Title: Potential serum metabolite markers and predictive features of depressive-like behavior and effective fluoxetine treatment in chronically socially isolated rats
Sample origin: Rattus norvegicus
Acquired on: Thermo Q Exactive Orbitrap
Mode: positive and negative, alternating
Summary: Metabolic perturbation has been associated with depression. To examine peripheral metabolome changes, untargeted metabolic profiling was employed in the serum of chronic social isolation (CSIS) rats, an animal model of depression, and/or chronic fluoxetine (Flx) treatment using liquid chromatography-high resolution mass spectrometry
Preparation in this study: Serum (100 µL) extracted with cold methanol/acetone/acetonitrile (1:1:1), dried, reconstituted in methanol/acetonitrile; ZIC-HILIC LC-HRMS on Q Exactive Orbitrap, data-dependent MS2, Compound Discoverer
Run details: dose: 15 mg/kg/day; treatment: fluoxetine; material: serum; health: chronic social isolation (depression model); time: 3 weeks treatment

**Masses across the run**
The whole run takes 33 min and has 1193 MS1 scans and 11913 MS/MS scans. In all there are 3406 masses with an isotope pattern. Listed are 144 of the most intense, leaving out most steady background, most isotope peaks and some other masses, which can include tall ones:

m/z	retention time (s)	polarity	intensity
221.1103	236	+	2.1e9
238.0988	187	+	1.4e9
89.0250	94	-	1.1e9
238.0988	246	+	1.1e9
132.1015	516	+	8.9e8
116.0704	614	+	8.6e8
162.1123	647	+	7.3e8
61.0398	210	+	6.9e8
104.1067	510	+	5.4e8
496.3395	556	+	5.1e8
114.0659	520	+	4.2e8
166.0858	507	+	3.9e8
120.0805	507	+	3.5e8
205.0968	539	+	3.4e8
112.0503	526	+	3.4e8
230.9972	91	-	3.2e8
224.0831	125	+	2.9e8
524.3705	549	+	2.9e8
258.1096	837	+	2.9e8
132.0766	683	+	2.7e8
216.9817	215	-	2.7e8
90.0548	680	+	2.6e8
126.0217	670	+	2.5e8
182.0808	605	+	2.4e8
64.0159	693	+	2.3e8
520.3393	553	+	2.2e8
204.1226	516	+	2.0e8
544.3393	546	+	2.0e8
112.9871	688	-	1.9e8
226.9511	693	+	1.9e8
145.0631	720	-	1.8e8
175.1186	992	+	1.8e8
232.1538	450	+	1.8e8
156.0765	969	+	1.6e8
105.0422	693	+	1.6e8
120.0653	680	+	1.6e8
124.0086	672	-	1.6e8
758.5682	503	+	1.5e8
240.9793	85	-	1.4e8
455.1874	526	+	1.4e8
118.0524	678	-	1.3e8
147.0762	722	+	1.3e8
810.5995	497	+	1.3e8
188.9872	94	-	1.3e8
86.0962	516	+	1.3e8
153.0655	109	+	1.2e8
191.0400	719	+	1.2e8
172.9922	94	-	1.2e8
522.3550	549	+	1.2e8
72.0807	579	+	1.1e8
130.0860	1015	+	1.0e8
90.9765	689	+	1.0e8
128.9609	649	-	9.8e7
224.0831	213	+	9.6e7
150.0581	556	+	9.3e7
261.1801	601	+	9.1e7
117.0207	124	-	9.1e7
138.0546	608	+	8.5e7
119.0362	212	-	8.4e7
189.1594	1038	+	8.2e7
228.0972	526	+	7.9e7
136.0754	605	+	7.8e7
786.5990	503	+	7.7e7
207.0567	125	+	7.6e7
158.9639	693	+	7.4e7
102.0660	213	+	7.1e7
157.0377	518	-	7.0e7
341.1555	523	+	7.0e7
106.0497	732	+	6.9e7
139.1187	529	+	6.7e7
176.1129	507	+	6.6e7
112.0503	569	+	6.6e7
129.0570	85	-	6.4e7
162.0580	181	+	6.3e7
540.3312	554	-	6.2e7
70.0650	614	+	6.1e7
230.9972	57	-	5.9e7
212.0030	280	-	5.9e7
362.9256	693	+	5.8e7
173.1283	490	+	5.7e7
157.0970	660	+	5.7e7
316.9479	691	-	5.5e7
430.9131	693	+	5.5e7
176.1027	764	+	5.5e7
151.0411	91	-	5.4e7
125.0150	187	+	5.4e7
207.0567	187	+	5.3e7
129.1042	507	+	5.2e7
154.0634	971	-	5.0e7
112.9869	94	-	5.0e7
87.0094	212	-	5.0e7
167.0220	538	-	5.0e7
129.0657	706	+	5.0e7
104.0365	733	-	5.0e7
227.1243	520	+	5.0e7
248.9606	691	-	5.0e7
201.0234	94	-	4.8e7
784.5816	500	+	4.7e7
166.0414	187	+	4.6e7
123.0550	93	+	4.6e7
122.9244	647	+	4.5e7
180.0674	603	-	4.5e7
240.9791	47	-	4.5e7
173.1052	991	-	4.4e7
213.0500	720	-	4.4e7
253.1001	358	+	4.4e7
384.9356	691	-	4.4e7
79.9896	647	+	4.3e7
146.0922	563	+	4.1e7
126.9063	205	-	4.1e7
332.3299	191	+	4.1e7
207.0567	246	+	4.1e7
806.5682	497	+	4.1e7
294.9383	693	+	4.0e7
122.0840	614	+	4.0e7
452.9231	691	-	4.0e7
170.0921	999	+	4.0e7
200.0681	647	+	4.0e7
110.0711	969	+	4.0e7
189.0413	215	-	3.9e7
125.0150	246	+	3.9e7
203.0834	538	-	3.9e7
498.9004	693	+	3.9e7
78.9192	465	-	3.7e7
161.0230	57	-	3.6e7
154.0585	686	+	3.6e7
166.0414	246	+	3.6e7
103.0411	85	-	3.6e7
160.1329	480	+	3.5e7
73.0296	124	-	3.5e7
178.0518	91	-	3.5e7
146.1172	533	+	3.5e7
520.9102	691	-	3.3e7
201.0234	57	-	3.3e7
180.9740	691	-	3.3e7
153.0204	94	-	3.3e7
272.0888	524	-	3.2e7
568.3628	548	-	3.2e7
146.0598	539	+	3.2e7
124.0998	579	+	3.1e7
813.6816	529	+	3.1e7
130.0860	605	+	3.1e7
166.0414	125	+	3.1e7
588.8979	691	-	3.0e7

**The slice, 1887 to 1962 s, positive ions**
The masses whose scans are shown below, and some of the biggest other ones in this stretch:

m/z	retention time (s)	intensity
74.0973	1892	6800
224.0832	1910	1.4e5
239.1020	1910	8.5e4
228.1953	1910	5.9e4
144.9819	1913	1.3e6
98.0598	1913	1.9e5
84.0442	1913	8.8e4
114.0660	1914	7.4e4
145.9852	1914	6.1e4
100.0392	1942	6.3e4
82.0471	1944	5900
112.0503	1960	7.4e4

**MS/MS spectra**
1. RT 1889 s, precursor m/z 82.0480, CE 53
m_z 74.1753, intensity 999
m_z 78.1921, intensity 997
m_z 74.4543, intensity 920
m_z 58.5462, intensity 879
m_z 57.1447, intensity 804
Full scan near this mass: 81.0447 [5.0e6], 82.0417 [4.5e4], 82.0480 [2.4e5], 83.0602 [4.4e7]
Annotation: Ion formula C4H5N2+; adduct and structure open. The selected precursor is its M+1 isotope peak.

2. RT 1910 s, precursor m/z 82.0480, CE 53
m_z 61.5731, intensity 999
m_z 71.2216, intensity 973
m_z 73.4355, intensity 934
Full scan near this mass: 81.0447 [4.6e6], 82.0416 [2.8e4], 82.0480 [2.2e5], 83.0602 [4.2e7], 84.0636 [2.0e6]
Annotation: Ion formula C4H5N2+; adduct and structure open. The selected precursor is its M+1 isotope peak.

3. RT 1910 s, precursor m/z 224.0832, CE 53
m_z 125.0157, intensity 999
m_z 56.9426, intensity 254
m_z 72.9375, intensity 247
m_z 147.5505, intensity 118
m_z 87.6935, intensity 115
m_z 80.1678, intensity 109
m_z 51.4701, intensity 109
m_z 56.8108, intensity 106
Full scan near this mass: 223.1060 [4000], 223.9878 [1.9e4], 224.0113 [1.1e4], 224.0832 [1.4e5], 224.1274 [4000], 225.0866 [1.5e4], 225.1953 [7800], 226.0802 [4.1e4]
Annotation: Ion formula C12H15ClNO+; adduct and structure open. Some main peaks are unassigned, so the spectrum may be mixed.

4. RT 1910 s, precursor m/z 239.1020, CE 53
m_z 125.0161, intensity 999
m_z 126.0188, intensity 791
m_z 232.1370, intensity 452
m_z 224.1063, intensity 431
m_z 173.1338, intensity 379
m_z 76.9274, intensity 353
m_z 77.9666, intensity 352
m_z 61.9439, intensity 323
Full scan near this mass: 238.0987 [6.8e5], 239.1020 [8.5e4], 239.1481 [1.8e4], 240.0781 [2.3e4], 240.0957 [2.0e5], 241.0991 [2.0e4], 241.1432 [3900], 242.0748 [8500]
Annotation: Ion formula probably C11H15N2O4+. A better scan would help confirm this. Some main peaks are unassigned, so the spectrum may be mixed.

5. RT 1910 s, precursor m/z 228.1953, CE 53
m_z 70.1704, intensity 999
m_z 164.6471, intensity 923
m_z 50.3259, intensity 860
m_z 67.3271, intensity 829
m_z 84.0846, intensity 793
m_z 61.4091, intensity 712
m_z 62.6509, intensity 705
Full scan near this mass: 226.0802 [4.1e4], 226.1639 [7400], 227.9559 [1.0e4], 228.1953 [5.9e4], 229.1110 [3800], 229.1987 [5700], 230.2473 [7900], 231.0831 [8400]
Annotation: Ion formula C13H26NO2+; adduct and structure open. A better scan would help confirm this. Some main peaks are unassigned, so the spectrum may be mixed.

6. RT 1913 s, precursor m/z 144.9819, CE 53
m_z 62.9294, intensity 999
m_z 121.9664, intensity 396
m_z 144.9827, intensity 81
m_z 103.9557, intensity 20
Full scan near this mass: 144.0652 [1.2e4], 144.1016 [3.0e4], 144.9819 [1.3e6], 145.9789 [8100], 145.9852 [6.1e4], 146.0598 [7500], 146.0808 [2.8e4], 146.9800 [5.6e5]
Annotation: Likely inorganic or metal-containing ion. Confidence 0.80.

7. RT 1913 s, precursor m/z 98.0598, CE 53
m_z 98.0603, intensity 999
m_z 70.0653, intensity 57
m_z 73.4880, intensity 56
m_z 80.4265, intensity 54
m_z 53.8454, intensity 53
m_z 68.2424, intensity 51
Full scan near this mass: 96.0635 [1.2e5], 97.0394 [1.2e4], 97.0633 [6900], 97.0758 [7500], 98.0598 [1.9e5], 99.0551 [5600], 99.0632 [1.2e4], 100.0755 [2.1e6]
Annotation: Ion formula C5H8NO+; adduct and structure open. A better scan would help confirm this.

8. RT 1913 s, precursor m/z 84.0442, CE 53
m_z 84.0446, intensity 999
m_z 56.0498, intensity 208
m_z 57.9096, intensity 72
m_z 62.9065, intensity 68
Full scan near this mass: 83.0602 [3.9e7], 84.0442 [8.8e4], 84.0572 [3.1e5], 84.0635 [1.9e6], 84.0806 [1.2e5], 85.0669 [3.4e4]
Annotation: Ion C4H6NO+, likely [M+H]+ of C4H5NO; structure open. Confidence 0.79. The spectrum may be mixed.
Assigned peaks:
- 84.0446 precursor
- 56.0498 C3H6N+
Possible structures for C4H5NO [M+H]+ (probability):
- 0.06 allyl isocyanate, C=CCN=C=O
- 0.04 3-methylideneazetidin-2-one, C=C1CNC1=O
- 0.90 not listed

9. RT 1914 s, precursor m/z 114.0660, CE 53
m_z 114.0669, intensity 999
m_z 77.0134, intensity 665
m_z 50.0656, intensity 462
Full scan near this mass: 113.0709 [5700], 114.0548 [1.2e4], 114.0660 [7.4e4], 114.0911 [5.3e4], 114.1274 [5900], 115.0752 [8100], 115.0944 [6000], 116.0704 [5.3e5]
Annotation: Ion formula probably C4H8N3O+. A better scan would help confirm this.

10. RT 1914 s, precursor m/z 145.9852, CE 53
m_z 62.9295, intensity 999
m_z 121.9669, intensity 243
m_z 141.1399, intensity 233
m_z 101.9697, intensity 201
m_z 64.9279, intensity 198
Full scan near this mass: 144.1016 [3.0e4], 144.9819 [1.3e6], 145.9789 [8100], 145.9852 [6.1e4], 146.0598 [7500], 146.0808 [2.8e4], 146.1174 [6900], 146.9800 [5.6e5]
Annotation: Likely inorganic or metal-containing ion. Confidence 0.65.

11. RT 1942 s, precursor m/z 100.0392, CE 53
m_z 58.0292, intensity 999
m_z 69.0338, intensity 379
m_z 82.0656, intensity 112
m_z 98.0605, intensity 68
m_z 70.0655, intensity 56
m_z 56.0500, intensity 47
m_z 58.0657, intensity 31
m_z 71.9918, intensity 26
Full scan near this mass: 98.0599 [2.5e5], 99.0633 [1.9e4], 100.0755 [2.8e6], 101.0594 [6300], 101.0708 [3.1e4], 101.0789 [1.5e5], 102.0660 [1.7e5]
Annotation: Ion formula probably C4H6NO2+. Confidence 0.63. The spectrum may be mixed.
Assigned peaks:
- 58.0292 C2H4NO+
- 56.0500 C3H6N+

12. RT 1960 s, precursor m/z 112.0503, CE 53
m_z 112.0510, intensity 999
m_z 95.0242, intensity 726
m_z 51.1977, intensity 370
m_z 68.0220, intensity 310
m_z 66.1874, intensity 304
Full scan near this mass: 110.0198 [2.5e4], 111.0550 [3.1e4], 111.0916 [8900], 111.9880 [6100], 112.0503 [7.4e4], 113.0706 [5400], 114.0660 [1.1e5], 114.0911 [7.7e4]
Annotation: Ion formula C4H6N3O+; adduct and structure open. A better scan would help confirm this.

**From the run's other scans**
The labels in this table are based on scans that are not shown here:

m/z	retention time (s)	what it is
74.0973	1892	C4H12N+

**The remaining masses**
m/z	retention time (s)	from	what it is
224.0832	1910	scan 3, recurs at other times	probably C12H15ClNO+ (the spectrum may be mixed) (perhaps background, or a peak's tail)
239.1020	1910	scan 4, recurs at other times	tentatively C11H15N2O4+ (the spectrum may be mixed) (perhaps background, or a peak's tail)
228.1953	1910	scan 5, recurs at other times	probably C13H26NO2+ (the spectrum may be mixed) (perhaps background, or a peak's tail)
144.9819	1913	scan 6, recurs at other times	probably an inorganic or metal-containing ion (perhaps background, or a peak's tail)
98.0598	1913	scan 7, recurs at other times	probably C5H8NO+ (perhaps background, or a peak's tail)
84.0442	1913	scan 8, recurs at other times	probably C4H5NO [M+H]+ (the spectrum may be mixed) (perhaps background, or a peak's tail)
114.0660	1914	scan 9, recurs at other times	tentatively C4H8N3O+ (perhaps background, or a peak's tail)
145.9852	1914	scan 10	probably an inorganic or metal-containing ion
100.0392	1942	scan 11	tentatively C4H6NO2+ (the spectrum may be mixed)
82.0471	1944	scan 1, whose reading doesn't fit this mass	unassigned
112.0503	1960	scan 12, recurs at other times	probably C4H6N3O+ (perhaps background, or a peak's tail)